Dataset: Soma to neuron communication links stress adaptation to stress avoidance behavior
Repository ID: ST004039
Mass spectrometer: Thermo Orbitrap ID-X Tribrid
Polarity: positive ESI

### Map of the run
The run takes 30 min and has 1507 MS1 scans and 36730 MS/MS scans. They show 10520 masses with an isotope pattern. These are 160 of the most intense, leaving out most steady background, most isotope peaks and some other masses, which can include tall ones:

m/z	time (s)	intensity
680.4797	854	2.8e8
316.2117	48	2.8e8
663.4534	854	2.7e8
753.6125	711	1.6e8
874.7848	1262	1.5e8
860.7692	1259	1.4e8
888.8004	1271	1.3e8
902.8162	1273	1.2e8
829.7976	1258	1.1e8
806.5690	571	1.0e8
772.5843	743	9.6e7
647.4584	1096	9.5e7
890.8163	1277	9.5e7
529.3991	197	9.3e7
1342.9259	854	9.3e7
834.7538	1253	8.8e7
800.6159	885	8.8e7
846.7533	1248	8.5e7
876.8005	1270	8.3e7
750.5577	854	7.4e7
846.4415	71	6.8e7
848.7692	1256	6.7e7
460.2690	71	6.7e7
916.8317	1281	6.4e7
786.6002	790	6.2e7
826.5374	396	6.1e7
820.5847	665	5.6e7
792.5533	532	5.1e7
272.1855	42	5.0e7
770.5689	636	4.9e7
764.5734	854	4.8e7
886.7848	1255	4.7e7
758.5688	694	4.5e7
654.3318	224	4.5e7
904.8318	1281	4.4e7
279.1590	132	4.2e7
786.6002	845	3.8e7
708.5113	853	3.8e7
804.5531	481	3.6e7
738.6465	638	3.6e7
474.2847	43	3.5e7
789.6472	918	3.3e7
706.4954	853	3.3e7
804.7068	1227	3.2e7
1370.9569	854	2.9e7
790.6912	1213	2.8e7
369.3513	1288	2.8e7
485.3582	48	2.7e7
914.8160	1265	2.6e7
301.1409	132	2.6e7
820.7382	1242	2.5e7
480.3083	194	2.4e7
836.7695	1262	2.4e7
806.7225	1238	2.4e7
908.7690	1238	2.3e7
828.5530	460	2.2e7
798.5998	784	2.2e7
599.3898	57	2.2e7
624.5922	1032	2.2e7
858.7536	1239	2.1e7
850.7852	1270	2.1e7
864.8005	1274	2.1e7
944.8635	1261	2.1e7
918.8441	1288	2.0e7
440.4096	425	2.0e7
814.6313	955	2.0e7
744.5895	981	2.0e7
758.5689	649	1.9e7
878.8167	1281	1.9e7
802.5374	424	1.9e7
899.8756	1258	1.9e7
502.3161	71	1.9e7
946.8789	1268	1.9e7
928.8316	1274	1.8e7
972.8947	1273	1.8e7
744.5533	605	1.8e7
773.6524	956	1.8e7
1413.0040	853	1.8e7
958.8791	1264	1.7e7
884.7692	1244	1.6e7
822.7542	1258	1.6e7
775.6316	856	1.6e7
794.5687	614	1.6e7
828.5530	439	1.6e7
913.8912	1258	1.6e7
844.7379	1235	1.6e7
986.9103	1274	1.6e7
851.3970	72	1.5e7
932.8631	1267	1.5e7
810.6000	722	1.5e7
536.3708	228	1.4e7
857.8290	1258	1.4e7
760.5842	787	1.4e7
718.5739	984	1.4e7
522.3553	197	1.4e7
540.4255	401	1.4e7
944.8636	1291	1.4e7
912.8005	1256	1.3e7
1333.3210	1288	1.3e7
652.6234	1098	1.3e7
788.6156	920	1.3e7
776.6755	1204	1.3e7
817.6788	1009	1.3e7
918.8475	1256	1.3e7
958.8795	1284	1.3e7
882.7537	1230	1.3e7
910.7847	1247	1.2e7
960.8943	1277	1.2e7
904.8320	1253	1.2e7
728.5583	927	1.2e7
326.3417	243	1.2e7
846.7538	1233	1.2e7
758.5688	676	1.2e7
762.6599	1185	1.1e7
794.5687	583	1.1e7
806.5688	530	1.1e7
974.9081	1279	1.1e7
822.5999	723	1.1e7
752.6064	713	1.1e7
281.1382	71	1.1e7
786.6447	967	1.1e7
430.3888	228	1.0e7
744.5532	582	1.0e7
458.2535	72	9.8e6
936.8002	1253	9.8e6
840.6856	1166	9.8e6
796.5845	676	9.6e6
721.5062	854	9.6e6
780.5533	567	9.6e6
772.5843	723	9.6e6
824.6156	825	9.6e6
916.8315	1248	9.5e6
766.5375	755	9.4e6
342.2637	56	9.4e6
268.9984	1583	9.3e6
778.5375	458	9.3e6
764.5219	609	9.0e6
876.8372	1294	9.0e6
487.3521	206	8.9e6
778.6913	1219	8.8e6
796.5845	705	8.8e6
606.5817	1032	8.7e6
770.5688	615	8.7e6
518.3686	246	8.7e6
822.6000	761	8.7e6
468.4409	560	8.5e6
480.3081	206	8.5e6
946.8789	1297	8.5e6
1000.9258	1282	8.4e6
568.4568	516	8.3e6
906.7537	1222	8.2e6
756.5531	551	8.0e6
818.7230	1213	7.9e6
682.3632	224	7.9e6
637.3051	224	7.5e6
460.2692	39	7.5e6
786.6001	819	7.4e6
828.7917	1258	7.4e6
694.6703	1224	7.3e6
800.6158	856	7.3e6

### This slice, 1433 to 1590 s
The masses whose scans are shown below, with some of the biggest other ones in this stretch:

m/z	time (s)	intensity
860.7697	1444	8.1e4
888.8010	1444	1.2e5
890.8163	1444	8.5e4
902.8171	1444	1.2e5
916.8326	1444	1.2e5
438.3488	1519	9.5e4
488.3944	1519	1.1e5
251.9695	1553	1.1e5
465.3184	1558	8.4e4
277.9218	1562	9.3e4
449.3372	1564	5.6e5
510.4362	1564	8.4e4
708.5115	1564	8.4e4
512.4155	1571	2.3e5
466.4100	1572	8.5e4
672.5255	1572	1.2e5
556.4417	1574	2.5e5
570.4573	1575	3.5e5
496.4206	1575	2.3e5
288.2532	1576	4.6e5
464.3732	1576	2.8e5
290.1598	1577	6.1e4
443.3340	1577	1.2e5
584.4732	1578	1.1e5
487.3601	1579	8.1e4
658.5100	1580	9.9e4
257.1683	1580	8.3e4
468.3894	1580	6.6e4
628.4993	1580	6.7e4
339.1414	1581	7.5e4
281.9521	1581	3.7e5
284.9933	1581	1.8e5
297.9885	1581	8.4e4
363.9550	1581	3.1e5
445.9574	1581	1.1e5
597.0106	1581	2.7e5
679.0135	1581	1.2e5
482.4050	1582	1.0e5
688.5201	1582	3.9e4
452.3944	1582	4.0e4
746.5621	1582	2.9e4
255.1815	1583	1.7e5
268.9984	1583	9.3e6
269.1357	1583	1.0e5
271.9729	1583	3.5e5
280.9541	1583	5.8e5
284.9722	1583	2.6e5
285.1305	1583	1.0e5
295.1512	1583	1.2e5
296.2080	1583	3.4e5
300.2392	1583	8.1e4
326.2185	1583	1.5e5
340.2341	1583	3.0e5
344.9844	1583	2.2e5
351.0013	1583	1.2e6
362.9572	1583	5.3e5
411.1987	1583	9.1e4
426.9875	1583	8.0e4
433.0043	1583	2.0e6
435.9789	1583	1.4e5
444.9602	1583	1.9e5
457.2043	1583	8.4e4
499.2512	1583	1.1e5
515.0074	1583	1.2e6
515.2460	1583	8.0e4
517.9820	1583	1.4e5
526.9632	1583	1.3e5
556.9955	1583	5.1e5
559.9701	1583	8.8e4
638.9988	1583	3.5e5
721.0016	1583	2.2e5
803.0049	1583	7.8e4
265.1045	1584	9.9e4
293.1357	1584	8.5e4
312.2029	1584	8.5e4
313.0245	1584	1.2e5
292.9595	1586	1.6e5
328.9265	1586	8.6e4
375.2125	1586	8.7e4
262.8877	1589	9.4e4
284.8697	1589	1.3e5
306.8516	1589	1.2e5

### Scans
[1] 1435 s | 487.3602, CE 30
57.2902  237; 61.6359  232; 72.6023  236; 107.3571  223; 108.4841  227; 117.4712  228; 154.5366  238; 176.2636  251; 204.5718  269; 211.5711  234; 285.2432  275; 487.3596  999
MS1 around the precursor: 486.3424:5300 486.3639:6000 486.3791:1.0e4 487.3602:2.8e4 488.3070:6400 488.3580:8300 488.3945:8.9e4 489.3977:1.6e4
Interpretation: Composition C25H52NaO7+; not identified further. Another ion of the same compound would help confirm this. Some main peaks are unassigned, so the spectrum may be mixed.

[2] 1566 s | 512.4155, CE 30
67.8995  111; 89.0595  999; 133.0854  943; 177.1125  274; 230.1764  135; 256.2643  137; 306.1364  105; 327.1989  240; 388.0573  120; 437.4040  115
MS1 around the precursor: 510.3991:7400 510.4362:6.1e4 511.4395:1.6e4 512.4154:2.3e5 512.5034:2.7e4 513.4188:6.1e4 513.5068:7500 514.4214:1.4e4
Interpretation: Tentative composition C26H58NO8+. This spectrum alone may not be enough to confirm it.
Candidates for C26H54O8 [M+NH4]+, with the chance of each:
- Dodecylheptaglycol, CCCCCCCCCCCCOCCOCCOCCOCCOCCOCCOCCO: 44%
- none of these: 56%
Peak formulas, by exact mass:
- 177.1125 C8H17O4+
- 133.0854 C6H13O3+
- 89.0595 C4H9O2+

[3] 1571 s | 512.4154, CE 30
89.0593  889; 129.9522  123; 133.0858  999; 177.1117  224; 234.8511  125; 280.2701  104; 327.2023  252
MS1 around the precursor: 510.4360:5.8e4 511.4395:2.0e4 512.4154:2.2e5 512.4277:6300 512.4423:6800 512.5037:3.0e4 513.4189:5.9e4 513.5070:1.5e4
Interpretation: Ion C26H58NO8+, likely [M+NH4]+ of C26H54O8; structure open. Class: Organooxygen compounds.
Peak formulas, by exact mass:
- 177.1117 C8H17O4+
- 133.0858 C6H13O3+
- 89.0593 C4H9O2+

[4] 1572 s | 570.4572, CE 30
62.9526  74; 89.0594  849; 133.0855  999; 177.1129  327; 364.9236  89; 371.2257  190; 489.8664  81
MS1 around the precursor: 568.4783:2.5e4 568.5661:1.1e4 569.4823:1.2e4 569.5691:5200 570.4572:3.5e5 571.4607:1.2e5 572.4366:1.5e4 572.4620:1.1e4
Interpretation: Ion C29H64NO9+, likely [M+NH4]+ of C29H60O9; structure open. Class: Organooxygen compounds.
Candidates for C29H60O9 [M+NH4]+, with the chance of each:
- CCCCCCCCCCCC(C)OCCOCCOCCOCCOCCOCCOCCOCCO: 26%
- CCCCCCCCCCCCCOCCOCCOCCOCCOCCOCCOCCOCCO: 14%
- CCCCCCCCCCC(CC)OCCOCCOCCOCCOCCOCCOCCOCCO (in silico): 4%
- CCCCCCC(CCCCCC)OCCOCCOCCOCCOCCOCCOCCOCCO (in silico): 3%
- none of these: 53%
Peak formulas, by exact mass:
- 133.0855 C6H13O3+
- 89.0594 C4H9O2+

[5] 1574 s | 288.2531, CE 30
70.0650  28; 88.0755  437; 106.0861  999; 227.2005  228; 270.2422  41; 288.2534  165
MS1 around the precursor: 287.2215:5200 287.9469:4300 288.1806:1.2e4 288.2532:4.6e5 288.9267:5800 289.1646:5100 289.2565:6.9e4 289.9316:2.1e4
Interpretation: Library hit: Lauryl diethanolamide; C16H33NO3; [M+H]+; CCCCCCCCCCCC(=O)N(CCO)CCO. The spectrum does not place double bonds or branches. (Fatty Acyls).
Peak formulas, by exact mass:
- 288.2534 C16H34NO3+ (precursor)
- 270.2422 C16H32NO2+
- 227.2005 C14H27O2+
- 106.0861 C4H12NO2+
- 88.0755 C4H10NO+
- 70.0650 C4H8N+

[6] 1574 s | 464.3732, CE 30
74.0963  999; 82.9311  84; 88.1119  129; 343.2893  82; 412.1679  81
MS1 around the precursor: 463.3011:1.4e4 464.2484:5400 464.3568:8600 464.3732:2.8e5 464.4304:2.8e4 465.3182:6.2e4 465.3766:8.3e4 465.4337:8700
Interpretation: Composition C28H50NO4+; not identified further.
Peak formulas, by exact mass:
- 88.1119 C5H14N+
- 74.0963 C4H12N+

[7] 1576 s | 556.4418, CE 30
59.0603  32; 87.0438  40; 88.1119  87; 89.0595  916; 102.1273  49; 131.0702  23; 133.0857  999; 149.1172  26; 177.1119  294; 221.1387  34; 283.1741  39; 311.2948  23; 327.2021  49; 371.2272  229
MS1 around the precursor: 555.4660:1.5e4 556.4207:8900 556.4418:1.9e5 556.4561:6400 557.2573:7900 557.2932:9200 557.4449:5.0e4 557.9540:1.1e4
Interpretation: Composition C28H62NO9+; not identified further. Class: Organooxygen compounds.
Peak formulas, by exact mass:
- 371.2272 C16H35O9+
- 177.1119 C8H17O4+
- 133.0857 C6H13O3+
- 89.0595 C4H9O2+
- 87.0438 C4H7O2+

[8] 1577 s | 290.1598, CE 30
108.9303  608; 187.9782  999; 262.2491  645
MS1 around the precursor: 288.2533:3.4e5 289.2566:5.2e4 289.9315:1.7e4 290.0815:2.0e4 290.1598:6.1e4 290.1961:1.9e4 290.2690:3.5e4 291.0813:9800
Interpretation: Tentative composition C13H24NO6+. This scan alone may not settle the call. Some main peaks are unassigned, so the spectrum may be mixed. The spectrum may be mixed.

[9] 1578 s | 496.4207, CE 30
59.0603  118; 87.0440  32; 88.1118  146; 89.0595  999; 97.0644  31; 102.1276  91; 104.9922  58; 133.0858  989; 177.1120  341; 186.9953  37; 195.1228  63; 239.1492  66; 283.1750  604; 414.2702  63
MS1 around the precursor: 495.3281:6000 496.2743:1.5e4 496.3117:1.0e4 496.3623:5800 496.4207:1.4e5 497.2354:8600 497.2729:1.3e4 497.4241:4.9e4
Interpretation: Ion C26H58NO7+, likely [M+NH4]+ of C26H54O7; structure open.
Peak formulas, by exact mass:
- 283.1750 C12H27O7+
- 239.1492 C10H23O6+
- 195.1228 C8H19O5+

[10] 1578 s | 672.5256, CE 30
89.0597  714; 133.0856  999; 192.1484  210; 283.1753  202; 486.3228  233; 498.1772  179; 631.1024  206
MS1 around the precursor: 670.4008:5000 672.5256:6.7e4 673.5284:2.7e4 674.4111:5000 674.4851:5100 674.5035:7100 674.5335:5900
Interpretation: Tentative composition C34H74NO11+.
Candidates for C34H70O11 [M+NH4]+, with the chance of each:
- CCCCCCCCCCCCCCOCCOCCOCCOCCOCCOCCOCCOCCOCCOCCO: 22%
- CCCCCCCCOCCOCCOCCOCCOCCOCCOCCOCCOCCOCCOCCCCCC: 3%
- CCCCCCCOCCOCCOCCOCCOCCOCCOCCOCCOCCOCCOCCCCCCC: 3%
- none of these: 72%
Peak formulas, by exact mass:
- 283.1753 C12H27O7+
- 133.0856 C6H13O3+
- 89.0597 C4H9O2+

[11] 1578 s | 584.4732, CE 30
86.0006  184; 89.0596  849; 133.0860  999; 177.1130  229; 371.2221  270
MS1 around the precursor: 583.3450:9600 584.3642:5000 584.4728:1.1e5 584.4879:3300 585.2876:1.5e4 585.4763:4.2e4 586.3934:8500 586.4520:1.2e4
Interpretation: [M+NH4]+ of C30H62O9; a weak lead is CCCCCCCCCCCCCCOCCOCCOCCOCCOCCOCCOCCOCCO or something close to it. Class: Organooxygen compounds.
Peak formulas, by exact mass:
- 133.0860 C6H13O3+
- 89.0596 C4H9O2+

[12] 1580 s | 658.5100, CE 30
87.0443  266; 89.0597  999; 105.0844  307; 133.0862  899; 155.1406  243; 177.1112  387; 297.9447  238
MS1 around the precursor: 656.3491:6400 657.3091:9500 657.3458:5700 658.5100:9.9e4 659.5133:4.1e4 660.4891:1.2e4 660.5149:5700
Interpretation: Ion C33H72NO11+, likely [M+NH4]+ of C33H68O11; structure open. Class: Organooxygen compounds.
Candidates for C33H68O11 [M+NH4]+, with the chance of each:
- C13-Alcohol-10-ethoxylate, CCCCCCCCCCCCCOCCOCCOCCOCCOCCOCCOCCOCCOCCOCCO: 22%
- CCCCCCCCCCCC(C)OCCOCCOCCOCCOCCOCCOCCOCCOCCOCCO: 20%
- CC(C)CCCCCCCCCCOCCOCCOCCOCCOCCOCCOCCOCCOCCOCCO: 5%
- none of these: 53%
Peak formulas, by exact mass:
- 177.1112 C8H17O4+
- 133.0862 C6H13O3+
- 89.0597 C4H9O2+
- 87.0443 C4H7O2+

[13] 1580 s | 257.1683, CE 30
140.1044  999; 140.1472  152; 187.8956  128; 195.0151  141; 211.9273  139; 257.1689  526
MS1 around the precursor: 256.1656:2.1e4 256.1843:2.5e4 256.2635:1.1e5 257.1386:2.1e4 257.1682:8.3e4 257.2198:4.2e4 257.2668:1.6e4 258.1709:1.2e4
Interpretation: Tentative composition C13H25N2OS+. This scan alone may not settle the call. Some main peaks are unassigned, so the spectrum may be mixed. The spectrum may be mixed.

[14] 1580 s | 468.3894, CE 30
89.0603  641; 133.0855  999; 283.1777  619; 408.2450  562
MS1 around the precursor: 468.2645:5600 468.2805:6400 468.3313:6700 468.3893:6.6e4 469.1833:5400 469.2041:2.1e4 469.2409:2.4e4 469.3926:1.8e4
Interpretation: Ion C24H54NO7+, likely [M+NH4]+ of C24H50O7; structure open.
Candidates for C24H50O7 [M+NH4]+, with the chance of each:
- Hexaethylene glycol monododecyl ether, CCCCCCCCCCCCOCCOCCOCCOCCOCCOCCO: 34%
- none of these: 66%

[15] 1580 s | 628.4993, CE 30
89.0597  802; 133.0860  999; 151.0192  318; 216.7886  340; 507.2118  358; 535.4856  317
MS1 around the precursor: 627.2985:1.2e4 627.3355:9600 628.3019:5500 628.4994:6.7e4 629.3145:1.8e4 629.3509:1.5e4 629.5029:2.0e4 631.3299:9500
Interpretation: Tentative composition C32H70NO10+.
Candidates for C32H66O10 [M+NH4]+, with the chance of each:
- CCCCCCCCCCCCCCOCCOCCOCCOCCOCCOCCOCCOCCOCCO: 39%
- CCCCCCCCOCCOCCOCCOCCOCCOCCOCCOCCOCCOCCCCCC: 3%
- none of these: 58%
Peak formulas, by exact mass:
- 133.0860 C6H13O3+
- 89.0597 C4H9O2+

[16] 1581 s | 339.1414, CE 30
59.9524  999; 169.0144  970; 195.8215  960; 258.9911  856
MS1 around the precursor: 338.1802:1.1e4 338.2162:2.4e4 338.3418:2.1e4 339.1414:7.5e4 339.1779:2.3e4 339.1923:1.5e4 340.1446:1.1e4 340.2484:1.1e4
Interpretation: Composition C15H24NaO7+; not identified further. Another ion of the same compound would help confirm this. Some main peaks are unassigned, so the spectrum may be mixed. The spectrum may be mixed.

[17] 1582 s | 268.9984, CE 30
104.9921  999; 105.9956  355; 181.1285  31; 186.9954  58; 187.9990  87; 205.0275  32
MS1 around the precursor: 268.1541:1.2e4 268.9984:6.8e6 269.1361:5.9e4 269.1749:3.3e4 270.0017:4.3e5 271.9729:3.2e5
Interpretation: Reads as salt cluster ion (C6H9O6Na4+).

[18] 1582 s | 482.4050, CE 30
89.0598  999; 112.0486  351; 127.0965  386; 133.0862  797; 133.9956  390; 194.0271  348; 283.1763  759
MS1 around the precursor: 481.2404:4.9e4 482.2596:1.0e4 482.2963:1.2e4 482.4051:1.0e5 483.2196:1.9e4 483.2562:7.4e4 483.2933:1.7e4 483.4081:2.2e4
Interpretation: Composition C25H56NO7+; not identified further. This scan alone may not settle the call.

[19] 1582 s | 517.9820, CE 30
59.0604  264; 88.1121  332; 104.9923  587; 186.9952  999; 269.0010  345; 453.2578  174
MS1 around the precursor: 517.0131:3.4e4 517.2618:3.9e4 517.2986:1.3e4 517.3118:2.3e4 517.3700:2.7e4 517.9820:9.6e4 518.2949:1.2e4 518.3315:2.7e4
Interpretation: Reads as salt cluster ion (C10H15NO13Na7+). The spectrum may be mixed.

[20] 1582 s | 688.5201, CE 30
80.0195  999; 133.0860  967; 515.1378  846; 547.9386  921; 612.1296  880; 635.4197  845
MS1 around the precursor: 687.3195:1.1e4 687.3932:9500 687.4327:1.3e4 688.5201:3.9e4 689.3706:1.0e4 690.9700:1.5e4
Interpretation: Composition C34H74NO12+; not identified further. This scan alone may not settle the call. Some main peaks are unassigned, so the spectrum may be mixed.

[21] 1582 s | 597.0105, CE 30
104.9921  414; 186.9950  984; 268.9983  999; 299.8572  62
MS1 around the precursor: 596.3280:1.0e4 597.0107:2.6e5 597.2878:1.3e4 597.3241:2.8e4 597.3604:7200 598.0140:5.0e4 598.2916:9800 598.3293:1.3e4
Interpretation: Reads as salt cluster ion (C14H21O14Na8+).

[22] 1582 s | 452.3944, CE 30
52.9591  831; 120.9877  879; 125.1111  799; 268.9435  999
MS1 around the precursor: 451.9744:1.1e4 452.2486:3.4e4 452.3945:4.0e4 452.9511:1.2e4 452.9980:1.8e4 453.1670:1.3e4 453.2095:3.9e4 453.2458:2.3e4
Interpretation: Tentative composition C24H54NO6+. This scan alone may not settle the call. Some main peaks are unassigned, so the spectrum may be mixed. The spectrum may be mixed.

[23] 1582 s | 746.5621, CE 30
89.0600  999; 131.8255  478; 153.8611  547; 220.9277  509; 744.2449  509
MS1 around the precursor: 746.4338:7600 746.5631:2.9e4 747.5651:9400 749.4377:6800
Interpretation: Tentative composition C37H80NO13+. This scan alone may not settle the call. Some main peaks are unassigned, so the spectrum may be mixed.

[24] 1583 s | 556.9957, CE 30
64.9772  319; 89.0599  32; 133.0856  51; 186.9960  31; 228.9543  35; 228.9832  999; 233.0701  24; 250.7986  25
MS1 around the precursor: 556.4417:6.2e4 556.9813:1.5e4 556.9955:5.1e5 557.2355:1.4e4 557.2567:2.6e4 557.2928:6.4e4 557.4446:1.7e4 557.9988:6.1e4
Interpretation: Reads as inorganic or metal-containing ion.

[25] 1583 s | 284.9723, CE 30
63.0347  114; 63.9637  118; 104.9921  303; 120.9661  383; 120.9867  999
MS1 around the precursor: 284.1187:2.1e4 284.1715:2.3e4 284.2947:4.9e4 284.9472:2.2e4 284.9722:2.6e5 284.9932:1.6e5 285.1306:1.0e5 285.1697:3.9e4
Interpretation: Reads as inorganic or metal-containing ion. The spectrum may be mixed.

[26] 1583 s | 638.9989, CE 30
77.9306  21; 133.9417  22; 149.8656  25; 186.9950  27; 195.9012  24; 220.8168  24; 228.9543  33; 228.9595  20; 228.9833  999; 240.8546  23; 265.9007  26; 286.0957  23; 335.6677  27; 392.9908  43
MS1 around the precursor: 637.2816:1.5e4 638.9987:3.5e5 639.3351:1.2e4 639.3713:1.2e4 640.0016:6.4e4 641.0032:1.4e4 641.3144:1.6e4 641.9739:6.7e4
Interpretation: Reads as inorganic or metal-containing ion.

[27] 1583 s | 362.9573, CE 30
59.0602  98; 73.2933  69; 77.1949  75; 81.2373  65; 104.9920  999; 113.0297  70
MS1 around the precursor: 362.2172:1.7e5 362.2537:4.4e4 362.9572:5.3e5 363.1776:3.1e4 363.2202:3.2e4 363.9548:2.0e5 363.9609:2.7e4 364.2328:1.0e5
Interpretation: Reads as salt cluster ion (C2H11O9Na8+). This scan alone may not settle the call.

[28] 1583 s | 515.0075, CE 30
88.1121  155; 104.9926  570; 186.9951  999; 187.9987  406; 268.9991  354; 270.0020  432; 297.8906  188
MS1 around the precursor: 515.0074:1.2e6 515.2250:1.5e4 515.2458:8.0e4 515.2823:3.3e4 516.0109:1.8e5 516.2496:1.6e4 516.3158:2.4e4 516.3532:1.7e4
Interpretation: Reads as salt cluster ion (C12H18O12Na7+).

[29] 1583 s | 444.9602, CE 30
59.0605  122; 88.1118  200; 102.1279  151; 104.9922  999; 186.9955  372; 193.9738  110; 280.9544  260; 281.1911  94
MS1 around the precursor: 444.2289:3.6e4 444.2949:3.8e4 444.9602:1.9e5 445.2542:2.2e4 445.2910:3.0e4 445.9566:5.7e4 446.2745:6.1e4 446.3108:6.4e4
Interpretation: Small ions: 102.1279 C6H16N+, 88.1118 C5H14N+, 59.0605 C2H7N2+. The spectrum may be mixed.

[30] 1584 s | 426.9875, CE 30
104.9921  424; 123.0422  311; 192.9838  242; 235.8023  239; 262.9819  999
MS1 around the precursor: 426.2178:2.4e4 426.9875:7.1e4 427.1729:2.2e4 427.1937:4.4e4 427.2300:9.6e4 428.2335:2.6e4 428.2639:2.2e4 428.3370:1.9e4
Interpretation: Reads as inorganic or metal-containing ion. The spectrum may be mixed.

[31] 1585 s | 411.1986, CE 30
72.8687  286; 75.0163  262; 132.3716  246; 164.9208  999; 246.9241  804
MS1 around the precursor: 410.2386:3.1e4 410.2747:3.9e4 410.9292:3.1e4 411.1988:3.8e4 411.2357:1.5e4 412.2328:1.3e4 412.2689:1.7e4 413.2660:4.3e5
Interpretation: Tentative composition C19H32NaO8+. Another ion of the same compound would help confirm this. Some main peaks are unassigned, so the spectrum may be mixed. The spectrum may be mixed.

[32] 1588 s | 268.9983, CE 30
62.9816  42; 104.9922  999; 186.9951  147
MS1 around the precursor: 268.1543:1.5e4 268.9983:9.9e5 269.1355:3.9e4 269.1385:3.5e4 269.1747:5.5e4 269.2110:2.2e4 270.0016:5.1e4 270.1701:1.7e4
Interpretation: Reads as salt cluster ion (C6H9O6Na4+).

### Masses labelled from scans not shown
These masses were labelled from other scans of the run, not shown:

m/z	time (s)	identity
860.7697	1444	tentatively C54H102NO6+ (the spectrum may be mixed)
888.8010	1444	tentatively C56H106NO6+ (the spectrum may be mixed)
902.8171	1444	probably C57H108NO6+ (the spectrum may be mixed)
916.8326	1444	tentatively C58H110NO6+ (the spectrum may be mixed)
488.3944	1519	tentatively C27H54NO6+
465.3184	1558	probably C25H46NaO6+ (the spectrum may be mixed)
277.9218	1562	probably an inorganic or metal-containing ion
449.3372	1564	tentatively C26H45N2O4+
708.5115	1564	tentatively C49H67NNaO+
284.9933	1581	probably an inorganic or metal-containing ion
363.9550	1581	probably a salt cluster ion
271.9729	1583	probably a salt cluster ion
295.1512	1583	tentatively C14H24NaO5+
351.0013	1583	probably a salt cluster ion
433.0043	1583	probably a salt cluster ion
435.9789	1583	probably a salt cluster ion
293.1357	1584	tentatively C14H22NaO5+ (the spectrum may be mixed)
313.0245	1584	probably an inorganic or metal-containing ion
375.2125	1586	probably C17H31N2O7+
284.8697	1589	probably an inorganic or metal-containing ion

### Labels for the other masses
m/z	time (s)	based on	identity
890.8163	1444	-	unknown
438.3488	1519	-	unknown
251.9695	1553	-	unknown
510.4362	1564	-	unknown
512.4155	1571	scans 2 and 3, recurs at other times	probably C26H54O8 [M+NH4]+ (perhaps background, or a peak's tail)
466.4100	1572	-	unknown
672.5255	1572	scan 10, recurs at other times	tentatively C34H74NO11+ (perhaps background, or a peak's tail)
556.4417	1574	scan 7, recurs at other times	C28H62NO9+ (perhaps background, or a peak's tail)
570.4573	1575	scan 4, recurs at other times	probably C29H60O9 [M+NH4]+ (perhaps background, or a peak's tail)
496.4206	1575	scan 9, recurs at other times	probably C26H54O7 [M+NH4]+ (perhaps background, or a peak's tail)
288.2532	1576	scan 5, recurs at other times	putatively Lauryl diethanolamide or an isomer, C16H33NO3 [M+H]+, usually a lab contaminant (perhaps background, or a peak's tail)
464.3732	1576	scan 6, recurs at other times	C28H50NO4+ (perhaps background, or a peak's tail)
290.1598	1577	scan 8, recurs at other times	tentatively C13H24NO6+ (the spectrum may be mixed) (perhaps background, or a peak's tail)
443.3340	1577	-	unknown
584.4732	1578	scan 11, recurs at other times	tentatively CCCCCCCCCCCCCCOCCOCCOCCOCCOCCOCCOCCOCCO or an isomer, C30H62O9 [M+NH4]+, usually a lab contaminant (perhaps background, or a peak's tail)
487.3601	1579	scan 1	probably C25H52NaO7+ (the spectrum may be mixed)
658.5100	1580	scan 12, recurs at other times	probably C33H68O11 [M+NH4]+ (perhaps background, or a peak's tail)
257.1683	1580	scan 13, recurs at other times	tentatively C13H25N2OS+ (the spectrum may be mixed) (perhaps background, or a peak's tail)
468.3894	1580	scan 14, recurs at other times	probably C24H50O7 [M+NH4]+ (perhaps background, or a peak's tail)
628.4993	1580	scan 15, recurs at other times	tentatively C32H70NO10+ (perhaps background, or a peak's tail)
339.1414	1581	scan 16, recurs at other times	probably C15H24NaO7+ (the spectrum may be mixed) (perhaps background, or a peak's tail)
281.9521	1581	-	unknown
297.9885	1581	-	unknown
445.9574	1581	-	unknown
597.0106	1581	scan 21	probably a salt cluster ion
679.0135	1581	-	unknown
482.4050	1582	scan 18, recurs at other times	probably C25H56NO7+ (perhaps background, or a peak's tail)
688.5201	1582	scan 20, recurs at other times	probably C34H74NO12+ (the spectrum may be mixed) (perhaps background, or a peak's tail)
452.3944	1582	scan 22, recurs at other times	tentatively C24H54NO6+ (the spectrum may be mixed) (perhaps background, or a peak's tail)
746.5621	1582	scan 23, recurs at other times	tentatively C37H80NO13+ (the spectrum may be mixed) (perhaps background, or a peak's tail)
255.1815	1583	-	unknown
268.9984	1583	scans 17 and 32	probably a salt cluster ion
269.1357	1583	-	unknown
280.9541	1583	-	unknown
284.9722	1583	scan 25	probably an inorganic or metal-containing ion
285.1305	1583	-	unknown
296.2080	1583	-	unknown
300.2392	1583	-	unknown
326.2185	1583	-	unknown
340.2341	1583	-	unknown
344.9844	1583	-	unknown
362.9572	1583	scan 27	probably a salt cluster ion
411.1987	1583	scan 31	tentatively C19H32NaO8+ (the spectrum may be mixed)
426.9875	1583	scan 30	probably an inorganic or metal-containing ion
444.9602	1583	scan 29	unknown
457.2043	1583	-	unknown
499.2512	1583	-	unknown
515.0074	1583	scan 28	probably a salt cluster ion
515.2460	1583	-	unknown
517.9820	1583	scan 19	probably a salt cluster ion
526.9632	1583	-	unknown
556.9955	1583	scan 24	probably an inorganic or metal-containing ion
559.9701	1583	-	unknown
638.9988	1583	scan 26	probably an inorganic or metal-containing ion
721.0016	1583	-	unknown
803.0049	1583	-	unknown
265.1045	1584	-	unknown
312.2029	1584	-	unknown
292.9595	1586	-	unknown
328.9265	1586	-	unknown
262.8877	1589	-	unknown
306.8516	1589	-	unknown